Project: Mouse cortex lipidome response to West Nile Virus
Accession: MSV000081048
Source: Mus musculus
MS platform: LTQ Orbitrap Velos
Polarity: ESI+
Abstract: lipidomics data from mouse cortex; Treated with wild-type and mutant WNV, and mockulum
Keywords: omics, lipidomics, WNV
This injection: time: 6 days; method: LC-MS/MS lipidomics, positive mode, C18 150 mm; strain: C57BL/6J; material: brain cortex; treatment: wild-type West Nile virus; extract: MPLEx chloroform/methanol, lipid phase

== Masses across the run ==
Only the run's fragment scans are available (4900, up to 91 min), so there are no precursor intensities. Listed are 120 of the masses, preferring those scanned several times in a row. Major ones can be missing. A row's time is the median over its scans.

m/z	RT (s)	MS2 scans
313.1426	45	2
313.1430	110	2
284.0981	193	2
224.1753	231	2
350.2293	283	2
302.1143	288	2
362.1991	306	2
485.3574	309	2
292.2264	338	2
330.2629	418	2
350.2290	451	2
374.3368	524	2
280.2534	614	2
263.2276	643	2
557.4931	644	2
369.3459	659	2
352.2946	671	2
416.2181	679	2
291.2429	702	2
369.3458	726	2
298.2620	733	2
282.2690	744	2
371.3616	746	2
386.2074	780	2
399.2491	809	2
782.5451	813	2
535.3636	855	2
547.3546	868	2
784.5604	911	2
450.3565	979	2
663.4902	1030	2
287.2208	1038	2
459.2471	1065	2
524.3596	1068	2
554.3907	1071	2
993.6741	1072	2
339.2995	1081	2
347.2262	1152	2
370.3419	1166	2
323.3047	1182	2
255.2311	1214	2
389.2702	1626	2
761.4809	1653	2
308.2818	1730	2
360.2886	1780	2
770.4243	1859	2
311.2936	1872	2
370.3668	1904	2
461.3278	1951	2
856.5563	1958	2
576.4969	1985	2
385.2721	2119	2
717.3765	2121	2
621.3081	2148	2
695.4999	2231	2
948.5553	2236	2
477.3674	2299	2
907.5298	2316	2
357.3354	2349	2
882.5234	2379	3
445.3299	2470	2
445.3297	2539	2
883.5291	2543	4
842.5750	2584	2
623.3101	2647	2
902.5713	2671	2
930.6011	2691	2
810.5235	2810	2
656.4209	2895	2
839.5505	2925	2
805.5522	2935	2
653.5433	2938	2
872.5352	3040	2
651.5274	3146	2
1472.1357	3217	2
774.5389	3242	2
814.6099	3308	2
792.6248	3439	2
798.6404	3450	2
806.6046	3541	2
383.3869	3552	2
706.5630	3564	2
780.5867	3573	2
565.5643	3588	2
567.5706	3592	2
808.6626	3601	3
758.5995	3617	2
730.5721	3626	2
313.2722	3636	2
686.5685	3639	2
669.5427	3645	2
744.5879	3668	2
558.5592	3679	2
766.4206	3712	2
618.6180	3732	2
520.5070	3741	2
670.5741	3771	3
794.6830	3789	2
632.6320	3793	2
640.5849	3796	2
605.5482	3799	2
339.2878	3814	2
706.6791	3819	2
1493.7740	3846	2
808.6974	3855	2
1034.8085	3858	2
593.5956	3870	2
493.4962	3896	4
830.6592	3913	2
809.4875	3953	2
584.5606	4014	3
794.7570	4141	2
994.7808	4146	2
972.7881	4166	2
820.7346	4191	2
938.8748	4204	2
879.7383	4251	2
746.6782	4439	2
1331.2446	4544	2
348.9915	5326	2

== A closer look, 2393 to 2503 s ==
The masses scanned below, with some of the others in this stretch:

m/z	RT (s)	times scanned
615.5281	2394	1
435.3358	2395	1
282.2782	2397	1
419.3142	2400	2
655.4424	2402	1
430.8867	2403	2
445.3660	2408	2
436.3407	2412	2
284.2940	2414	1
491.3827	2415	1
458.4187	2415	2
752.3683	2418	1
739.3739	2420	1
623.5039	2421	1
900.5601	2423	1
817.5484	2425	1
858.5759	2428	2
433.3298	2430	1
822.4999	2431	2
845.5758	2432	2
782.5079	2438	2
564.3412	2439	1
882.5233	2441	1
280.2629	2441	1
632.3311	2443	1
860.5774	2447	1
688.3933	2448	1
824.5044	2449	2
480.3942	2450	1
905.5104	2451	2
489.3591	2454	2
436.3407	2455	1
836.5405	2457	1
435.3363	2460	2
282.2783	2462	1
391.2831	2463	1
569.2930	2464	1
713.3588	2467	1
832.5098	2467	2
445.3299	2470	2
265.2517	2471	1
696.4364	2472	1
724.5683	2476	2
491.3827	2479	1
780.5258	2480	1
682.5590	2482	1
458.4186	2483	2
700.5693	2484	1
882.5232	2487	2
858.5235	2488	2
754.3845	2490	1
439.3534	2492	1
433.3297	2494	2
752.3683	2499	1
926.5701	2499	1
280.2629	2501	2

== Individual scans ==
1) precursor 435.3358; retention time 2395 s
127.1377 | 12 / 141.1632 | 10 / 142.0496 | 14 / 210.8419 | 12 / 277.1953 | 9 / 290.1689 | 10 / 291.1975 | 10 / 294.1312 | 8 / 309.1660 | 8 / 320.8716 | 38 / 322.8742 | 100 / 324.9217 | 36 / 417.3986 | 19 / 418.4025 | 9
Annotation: Low-mass fragments fit 142.0496 C6H8NO3+, 141.1632 C10H21+.

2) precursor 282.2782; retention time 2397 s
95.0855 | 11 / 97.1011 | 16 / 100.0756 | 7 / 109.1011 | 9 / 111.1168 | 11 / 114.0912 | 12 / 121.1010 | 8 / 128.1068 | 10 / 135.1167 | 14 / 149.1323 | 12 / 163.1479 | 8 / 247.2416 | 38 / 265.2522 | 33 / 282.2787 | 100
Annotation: A weak lead: FA 18:1 amide, C18H35NO, [M+H]+.
Peak assignments:
  m/z 282.2787 precursor
  m/z 265.2522 C18H33O+
  m/z 247.2416 C18H31+
  m/z 149.1323 C11H17+
  m/z 135.1167 C10H15+
  m/z 128.1068 C7H14NO+
  m/z 121.1010 C9H13+
  m/z 114.0912 C6H12NO+
  m/z 111.1168 C8H15+
  m/z 109.1011 C8H13+
  m/z 100.0756 C5H10NO+
  m/z 97.1011 C7H13+
  m/z 95.0855 C7H11+

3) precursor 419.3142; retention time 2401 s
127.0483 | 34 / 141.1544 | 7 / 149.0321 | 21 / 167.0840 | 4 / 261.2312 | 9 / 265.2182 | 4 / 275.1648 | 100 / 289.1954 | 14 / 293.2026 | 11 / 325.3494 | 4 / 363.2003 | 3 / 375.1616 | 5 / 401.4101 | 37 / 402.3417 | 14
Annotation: Ion formula probably C26H43O4+. Some main peaks are unassigned, so the spectrum may be mixed.

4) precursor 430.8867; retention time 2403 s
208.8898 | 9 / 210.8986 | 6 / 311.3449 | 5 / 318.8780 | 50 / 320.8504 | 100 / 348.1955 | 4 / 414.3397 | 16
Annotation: Likely inorganic or metal-containing ion.

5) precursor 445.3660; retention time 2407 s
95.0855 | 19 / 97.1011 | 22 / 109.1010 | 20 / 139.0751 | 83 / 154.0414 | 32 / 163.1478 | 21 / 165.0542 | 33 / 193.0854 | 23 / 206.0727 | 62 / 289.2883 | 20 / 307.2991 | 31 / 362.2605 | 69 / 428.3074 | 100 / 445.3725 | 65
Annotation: Low-mass fragments fit 163.1478 C12H19+, 109.1010 C8H13+, 97.1011 C7H13+, 95.0855 C7H11+.

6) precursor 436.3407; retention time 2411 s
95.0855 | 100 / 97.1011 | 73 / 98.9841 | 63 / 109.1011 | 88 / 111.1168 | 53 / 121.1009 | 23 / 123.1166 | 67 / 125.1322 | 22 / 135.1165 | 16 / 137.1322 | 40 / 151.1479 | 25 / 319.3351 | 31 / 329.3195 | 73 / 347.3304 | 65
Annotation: Ion formula probably C26H46NO4+. This ion alone may not settle the call.
Peak assignments:
  m/z 347.3304 C24H43O+
  m/z 329.3195 C24H41+
  m/z 319.3351 C23H43+
  m/z 151.1479 C11H19+
  m/z 137.1322 C10H17+
  m/z 135.1165 C10H15+
  m/z 125.1322 C9H17+
  m/z 123.1166 C9H15+
  m/z 121.1009 C9H13+
  m/z 111.1168 C8H15+
  m/z 109.1011 C8H13+
  m/z 97.1011 C7H13+
  m/z 95.0855 C7H11+

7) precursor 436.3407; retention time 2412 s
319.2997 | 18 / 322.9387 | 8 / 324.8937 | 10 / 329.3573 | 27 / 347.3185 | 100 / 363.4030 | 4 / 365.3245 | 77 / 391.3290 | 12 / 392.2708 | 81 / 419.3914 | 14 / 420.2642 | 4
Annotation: Ion formula probably C26H46NO4+. Some main peaks are unassigned, so the spectrum may be mixed.

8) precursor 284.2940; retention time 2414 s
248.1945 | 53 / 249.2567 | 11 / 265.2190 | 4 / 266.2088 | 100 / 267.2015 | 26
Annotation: Ion formula probably C18H38NO+. Some main peaks are unassigned, so the spectrum may be mixed.

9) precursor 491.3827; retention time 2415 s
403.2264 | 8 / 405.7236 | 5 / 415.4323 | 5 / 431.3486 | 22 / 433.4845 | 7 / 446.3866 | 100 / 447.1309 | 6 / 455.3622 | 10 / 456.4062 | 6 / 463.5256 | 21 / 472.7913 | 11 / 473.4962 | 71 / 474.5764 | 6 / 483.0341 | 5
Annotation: Ion formula probably C29H51N2O4+.

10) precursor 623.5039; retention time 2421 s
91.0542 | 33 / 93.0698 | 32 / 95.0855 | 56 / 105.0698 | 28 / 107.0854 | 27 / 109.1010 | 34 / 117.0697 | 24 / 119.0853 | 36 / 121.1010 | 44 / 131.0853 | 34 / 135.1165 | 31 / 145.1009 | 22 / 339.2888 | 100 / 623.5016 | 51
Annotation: Ion C41H67O4+, likely [M+H-H2O]+ of C41H68O5; structure open. Class: Glycerolipids.
Peak assignments:
  m/z 623.5016 precursor
  m/z 339.2888 C21H39O3+
  m/z 145.1009 C11H13+
  m/z 135.1165 C10H15+
  m/z 131.0853 C10H11+
  m/z 121.1010 C9H13+
  m/z 119.0853 C9H11+
  m/z 117.0697 C9H9+
  m/z 109.1010 C8H13+
  m/z 107.0854 C8H11+
  m/z 105.0698 C8H9+
  m/z 95.0855 C7H11+
  m/z 93.0698 C7H9+
  m/z 91.0542 C7H7+

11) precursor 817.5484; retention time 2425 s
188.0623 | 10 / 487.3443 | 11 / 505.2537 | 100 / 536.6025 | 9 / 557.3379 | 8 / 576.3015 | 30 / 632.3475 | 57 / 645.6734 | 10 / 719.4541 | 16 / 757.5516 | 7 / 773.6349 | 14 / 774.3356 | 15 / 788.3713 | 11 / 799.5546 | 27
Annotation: Ion formula probably C48H73N4O7+. This ion alone may not settle the call.

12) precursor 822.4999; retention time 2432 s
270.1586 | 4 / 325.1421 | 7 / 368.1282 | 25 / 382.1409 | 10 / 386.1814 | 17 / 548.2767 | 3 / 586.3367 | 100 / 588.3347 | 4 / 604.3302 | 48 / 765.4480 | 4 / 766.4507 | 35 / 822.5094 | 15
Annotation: Ion C48H69N3NaO7+, likely [M+Na]+ of C48H69N3O7; structure open. This scan alone may not settle the call.
Candidates for C48H69N3O7 [M+Na]+, with the chance of each:
  CC(C)(C)c1cc(Cn2c(=O)n(Cc3cc(C(C)(C)C)c(O)c(C(C)(C)C)c3)c(=O)n(Cc3cc(C(C)(C)C)c(O)c(C(C)(C)CO)c3)c2=O)cc(C(C)(C)C)c1O (in silico) (5%)
  CC(C)(C)c1cc(Cn2c(=O)n(Cc3cc(C(C)(C)C)c(O)c(C(C)(C)C)c3)c(=O)n(C(O)c3cc(C(C)(C)C)c(O)c(C(C)(C)C)c3)c2=O)cc(C(C)(C)C)c1O (in silico) (3%)
  CC(C)(C)c1cc(Cn2c(=O)n(Cc3cc(C(C)(C)C)c(O)c(C(C)(C)C)c3)c(=O)n(Cc3cc(C(C)(C)C)c(O)c(C(C)(C)C)c3O)c2=O)cc(C(C)(C)C)c1O (in silico) (3%)
  other (89%)
Peak assignments:
  m/z 822.5094 precursor
  m/z 766.4507 C45H63N2NaO7+•
  m/z 586.3367 C34H47N2NaO5+•
  m/z 386.1814 C19H27N2NaO5+•
  m/z 368.1282 C24H18NO3+

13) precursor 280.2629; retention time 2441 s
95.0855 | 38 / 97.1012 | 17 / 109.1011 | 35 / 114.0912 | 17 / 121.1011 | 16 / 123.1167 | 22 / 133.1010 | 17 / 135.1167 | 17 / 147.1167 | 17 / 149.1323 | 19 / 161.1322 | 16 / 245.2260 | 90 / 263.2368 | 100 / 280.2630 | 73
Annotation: Ion C18H34NO+, likely [M+H]+ of C18H33NO; structure open. Class: Fatty Acyls.
Peak assignments:
  m/z 280.2630 precursor
  m/z 263.2368 C18H31O+
  m/z 245.2260 C18H29+
  m/z 149.1323 C11H17+
  m/z 147.1167 C11H15+
  m/z 135.1167 C10H15+
  m/z 133.1010 C10H13+
  m/z 123.1167 C9H15+
  m/z 121.1011 C9H13+
  m/z 114.0912 C6H12NO+
  m/z 109.1011 C8H13+
  m/z 97.1012 C7H13+
  m/z 95.0855 C7H11+

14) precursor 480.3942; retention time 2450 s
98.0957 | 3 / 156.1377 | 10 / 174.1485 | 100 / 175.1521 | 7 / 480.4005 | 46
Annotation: Tentative formulas, best first: C29H55NO2P+ 0.12.

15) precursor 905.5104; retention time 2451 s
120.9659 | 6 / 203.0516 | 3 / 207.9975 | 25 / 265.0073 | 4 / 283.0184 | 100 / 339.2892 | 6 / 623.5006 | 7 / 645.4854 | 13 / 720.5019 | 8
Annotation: Ion C47H79NaO13P+, likely [M+Na]+ of C47H79O13P; structure open. Class: Glycerophospholipids.
Peak assignments:
  m/z 339.2892 C21H39O3+
  m/z 283.0184 C6H13NaO9P+

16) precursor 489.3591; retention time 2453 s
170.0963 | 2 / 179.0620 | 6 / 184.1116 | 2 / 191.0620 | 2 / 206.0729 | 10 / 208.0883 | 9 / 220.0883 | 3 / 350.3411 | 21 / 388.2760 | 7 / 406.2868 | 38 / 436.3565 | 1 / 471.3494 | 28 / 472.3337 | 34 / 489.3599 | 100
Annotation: Neutral losses: NH3 to 472.3337, H2O to 471.3494. Low-mass fragments fit 170.0963 C12H12N+. Tentative formulas, best first: C30H50ClN2O+ 0.27.

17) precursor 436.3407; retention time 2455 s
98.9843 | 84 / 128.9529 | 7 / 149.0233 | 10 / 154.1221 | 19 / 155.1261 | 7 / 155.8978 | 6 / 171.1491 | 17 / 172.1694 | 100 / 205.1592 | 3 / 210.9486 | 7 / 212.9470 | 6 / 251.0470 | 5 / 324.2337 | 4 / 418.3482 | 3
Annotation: Low-mass fragments fit 172.1694 C10H22NO+, 171.1491 C9H19N2O+.

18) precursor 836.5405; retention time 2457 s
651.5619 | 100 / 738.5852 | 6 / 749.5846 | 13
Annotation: Ion formula probably C46H79NO10P+. This scan alone may not settle the call.

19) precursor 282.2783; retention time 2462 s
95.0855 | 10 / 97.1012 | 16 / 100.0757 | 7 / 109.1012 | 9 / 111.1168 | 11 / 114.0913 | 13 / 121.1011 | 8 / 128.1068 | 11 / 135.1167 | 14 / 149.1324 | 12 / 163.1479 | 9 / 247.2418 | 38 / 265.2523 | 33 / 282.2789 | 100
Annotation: A weak lead: FA 18:1 amide, C18H35NO, [M+H]+.
Peak assignments:
  m/z 282.2789 precursor
  m/z 265.2523 C18H33O+
  m/z 247.2418 C18H31+
  m/z 149.1324 C11H17+
  m/z 135.1167 C10H15+
  m/z 128.1068 C7H14NO+
  m/z 121.1011 C9H13+
  m/z 114.0913 C6H12NO+
  m/z 111.1168 C8H15+
  m/z 109.1012 C8H13+
  m/z 100.0757 C5H10NO+
  m/z 97.1012 C7H13+
  m/z 95.0855 C7H11+

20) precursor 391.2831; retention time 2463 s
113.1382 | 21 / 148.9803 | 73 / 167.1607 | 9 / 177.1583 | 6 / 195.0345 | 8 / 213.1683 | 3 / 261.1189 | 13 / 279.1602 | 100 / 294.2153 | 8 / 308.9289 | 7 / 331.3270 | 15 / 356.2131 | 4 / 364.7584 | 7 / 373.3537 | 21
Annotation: Ion formula probably C24H39O4+. Some main peaks are unassigned, so the spectrum may be mixed.

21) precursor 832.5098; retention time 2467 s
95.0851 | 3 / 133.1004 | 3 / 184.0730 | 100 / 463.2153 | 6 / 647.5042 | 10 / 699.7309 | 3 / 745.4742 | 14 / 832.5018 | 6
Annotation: Ion C46H75NO10P+, likely [M+H]+ of C46H74NO10P; structure open. Class: Glycerophospholipids.
Peak assignments:
  m/z 832.5018 precursor
  m/z 647.5042 C43H67O4+
  m/z 184.0730 C5H15NO4P+

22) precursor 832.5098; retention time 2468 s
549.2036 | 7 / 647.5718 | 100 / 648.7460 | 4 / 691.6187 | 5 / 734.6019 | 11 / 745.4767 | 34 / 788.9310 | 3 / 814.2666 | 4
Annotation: Ion formula C46H75NO10P+; adduct and structure open. This scan alone may not settle the call.

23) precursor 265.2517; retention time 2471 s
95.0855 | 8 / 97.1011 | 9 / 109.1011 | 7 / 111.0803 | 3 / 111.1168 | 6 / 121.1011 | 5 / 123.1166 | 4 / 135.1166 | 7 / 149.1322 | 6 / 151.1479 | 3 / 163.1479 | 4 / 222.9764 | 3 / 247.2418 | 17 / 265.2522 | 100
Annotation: Ion formula C18H33O+; adduct and structure open. Class: Fatty Acyls.
Peak assignments:
  m/z 265.2522 precursor
  m/z 247.2418 C18H31+
  m/z 163.1479 C12H19+
  m/z 151.1479 C11H19+
  m/z 149.1322 C11H17+
  m/z 135.1166 C10H15+
  m/z 123.1166 C9H15+
  m/z 121.1011 C9H13+
  m/z 111.1168 C8H15+
  m/z 111.0803 C7H11O+
  m/z 109.1011 C8H13+
  m/z 97.1011 C7H13+
  m/z 95.0855 C7H11+

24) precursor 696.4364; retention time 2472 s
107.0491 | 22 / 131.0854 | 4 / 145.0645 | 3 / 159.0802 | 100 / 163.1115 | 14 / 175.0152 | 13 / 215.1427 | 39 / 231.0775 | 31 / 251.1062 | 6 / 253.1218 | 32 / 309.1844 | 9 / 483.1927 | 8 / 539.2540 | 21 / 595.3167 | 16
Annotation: Low-mass fragments fit 163.1115 C11H15O+, 107.0491 C7H7O+. Tentative formulas, best first: C41H63NO6P+ 0.16.

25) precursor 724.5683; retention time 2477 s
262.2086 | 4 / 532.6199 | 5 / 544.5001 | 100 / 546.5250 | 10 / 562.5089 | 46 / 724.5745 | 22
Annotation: Ion formula probably C42H78NO8+. Class: Sphingolipids.
Peak assignments:
  m/z 724.5745 precursor
  m/z 562.5089 C40H66O+•
  m/z 546.5250 C36H68NO2+
  m/z 544.5001 C40H64+•

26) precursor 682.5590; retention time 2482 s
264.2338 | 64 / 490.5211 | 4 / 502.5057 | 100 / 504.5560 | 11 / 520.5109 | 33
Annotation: Likely inorganic or metal-containing ion.

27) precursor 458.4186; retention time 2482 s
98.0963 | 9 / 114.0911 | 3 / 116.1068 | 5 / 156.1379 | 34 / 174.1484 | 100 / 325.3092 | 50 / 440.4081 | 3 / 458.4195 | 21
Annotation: Ion C27H56NO4+, likely [M+H]+ of C27H55NO4; structure open. Class: Fatty Acyls.
Candidates for C27H55NO4 [M+H]+, with the chance of each:
  CCCCCCCCCCCCCCCCCC(=O)OC(C)CN(CC(C)O)CC(C)O (in silico) (10%)
  other (90%)
Peak assignments:
  m/z 458.4195 precursor
  m/z 325.3092 C21H41O2+
  m/z 174.1484 C9H20NO2+
  m/z 156.1379 C9H18NO+
  m/z 116.1068 C6H14NO+
  m/z 98.0963 C6H12N+

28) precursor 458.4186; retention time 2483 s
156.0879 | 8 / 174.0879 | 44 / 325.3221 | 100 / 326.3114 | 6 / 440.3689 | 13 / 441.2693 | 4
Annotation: Ion formula C27H56NO4+; adduct and structure open. This scan alone may not settle the call. Some main peaks are unassigned, so the spectrum may be mixed.

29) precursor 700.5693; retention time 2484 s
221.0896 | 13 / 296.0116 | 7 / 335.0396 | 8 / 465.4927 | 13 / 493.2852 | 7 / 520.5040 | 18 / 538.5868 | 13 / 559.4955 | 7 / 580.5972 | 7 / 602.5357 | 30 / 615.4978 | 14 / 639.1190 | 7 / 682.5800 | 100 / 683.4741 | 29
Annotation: Ion formula probably C40H78NO8+.

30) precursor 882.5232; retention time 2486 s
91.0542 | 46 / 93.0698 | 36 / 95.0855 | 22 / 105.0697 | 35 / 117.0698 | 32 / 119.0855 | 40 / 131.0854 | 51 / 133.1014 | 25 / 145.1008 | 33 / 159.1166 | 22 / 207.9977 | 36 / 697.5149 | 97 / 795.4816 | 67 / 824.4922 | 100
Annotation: Level 3: PS 44:11 | C50H76NO10P | [M+H]+.
Peak assignments:
  m/z 159.1166 C12H15+
  m/z 145.1008 C11H13+
  m/z 133.1014 C10H13+
  m/z 131.0854 C10H11+
  m/z 119.0855 C9H11+
  m/z 117.0698 C9H9+
  m/z 105.0697 C8H9+
  m/z 95.0855 C7H11+
  m/z 93.0698 C7H9+
  m/z 91.0542 C7H7+

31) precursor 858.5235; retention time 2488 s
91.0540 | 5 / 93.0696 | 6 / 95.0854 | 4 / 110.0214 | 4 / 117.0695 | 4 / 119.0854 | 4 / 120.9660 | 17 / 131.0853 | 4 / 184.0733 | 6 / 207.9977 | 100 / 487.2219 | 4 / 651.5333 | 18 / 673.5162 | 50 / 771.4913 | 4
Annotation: Ion C46H78NNaO10P+, likely [M+Na]+ of C46H78NO10P; structure open. Class: Glycerophospholipids.
Peak assignments:
  m/z 207.9977 C3H8NNaO6P+
  m/z 131.0853 C10H11+
  m/z 117.0695 C9H9+
  m/z 110.0214 C3H5NNaO2+
  m/z 95.0854 C7H11+
  m/z 93.0696 C7H9+
  m/z 91.0540 C7H7+

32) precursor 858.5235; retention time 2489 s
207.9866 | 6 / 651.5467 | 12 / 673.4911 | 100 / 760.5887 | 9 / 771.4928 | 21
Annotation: Ion C46H78NNaO10P+, likely [M+Na]+ of C46H78NO10P; structure open. Class: Glycerophospholipids. This scan alone may not settle the call.
Peak assignments:
  m/z 673.4911 C39H71NaO5P+

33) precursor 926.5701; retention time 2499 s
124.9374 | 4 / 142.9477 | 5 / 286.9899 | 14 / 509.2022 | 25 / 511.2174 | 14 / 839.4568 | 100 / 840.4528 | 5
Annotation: Ion formula probably C49H85NO13P+. This ion alone may not settle the call.

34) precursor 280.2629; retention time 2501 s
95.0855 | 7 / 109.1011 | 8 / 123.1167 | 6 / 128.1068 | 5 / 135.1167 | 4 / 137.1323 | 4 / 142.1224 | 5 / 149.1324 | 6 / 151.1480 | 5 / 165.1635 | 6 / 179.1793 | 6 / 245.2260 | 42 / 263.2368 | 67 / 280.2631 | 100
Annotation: Ion formula C18H34NO+; adduct and structure open. Class: Fatty Acyls.
Peak assignments:
  m/z 280.2631 precursor
  m/z 263.2368 C18H31O+
  m/z 245.2260 C18H29+
  m/z 179.1793 C13H23+
  m/z 165.1635 C12H21+
  m/z 151.1480 C11H19+
  m/z 149.1324 C11H17+
  m/z 142.1224 C8H16NO+
  m/z 137.1323 C10H17+
  m/z 135.1167 C10H15+
  m/z 128.1068 C7H14NO+
  m/z 123.1167 C9H15+
  m/z 109.1011 C8H13+
  m/z 95.0855 C7H11+

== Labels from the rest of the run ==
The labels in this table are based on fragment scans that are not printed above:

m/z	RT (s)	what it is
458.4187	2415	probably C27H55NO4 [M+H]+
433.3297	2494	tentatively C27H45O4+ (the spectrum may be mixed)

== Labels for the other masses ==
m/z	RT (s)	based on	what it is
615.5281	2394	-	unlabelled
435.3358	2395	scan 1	unlabelled
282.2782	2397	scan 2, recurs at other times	tentatively FA 18:1 amide, C18H35NO [M+H]+, usually a lab contaminant (perhaps background, or a peak's tail)
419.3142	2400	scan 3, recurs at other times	tentatively C26H43O4+ (the spectrum may be mixed) (perhaps background, or a peak's tail)
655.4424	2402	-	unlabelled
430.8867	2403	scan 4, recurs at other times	probably an inorganic or metal-containing ion (perhaps background, or a peak's tail)
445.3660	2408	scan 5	unlabelled
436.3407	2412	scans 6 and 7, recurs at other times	tentatively C26H46NO4+ (perhaps background, or a peak's tail)
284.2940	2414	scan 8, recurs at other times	tentatively C18H38NO+ (the spectrum may be mixed) (perhaps background, or a peak's tail)
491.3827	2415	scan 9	tentatively C29H51N2O4+
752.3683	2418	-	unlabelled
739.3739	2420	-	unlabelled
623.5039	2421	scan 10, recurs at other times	probably C41H68O5 [M+H-H2O]+ (perhaps background, or a peak's tail)
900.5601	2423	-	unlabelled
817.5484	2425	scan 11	tentatively C48H73N4O7+
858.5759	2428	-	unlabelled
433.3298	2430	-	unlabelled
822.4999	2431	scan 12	probably C48H69N3O7 [M+Na]+
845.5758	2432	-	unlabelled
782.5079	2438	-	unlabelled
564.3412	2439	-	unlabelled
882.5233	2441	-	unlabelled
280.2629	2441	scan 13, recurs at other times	probably C18H33NO [M+H]+ (perhaps background, or a peak's tail)
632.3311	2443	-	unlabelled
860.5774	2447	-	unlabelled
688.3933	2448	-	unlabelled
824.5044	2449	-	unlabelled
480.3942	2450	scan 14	unlabelled
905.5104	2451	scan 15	probably C47H79O13P [M+Na]+
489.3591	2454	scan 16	unlabelled
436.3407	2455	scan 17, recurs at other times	unlabelled (perhaps background, or a peak's tail)
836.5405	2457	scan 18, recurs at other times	tentatively C46H79NO10P+ (perhaps background, or a peak's tail)
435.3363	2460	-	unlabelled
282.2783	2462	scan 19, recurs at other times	tentatively FA 18:1 amide, C18H35NO [M+H]+, usually a lab contaminant (perhaps background, or a peak's tail)
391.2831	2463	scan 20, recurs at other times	tentatively C24H39O4+ (the spectrum may be mixed) (perhaps background, or a peak's tail)
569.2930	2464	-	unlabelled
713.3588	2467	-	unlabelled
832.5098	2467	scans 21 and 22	probably C46H74NO10P [M+H]+
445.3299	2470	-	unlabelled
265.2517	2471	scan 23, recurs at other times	C18H33O+ (perhaps background, or a peak's tail)
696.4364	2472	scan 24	unlabelled
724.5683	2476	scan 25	tentatively C42H78NO8+
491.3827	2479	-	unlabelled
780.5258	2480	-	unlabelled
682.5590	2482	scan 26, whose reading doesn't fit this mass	unlabelled
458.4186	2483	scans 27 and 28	probably C27H55NO4 [M+H]+
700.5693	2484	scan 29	tentatively C40H78NO8+
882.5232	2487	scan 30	PS 44:11, C50H76NO10P [M+H]+
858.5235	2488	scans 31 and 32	probably C46H78NO10P [M+Na]+
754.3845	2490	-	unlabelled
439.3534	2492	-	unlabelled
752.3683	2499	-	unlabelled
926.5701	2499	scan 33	tentatively C49H85NO13P+
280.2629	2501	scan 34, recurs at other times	C18H34NO+ (perhaps background, or a peak's tail)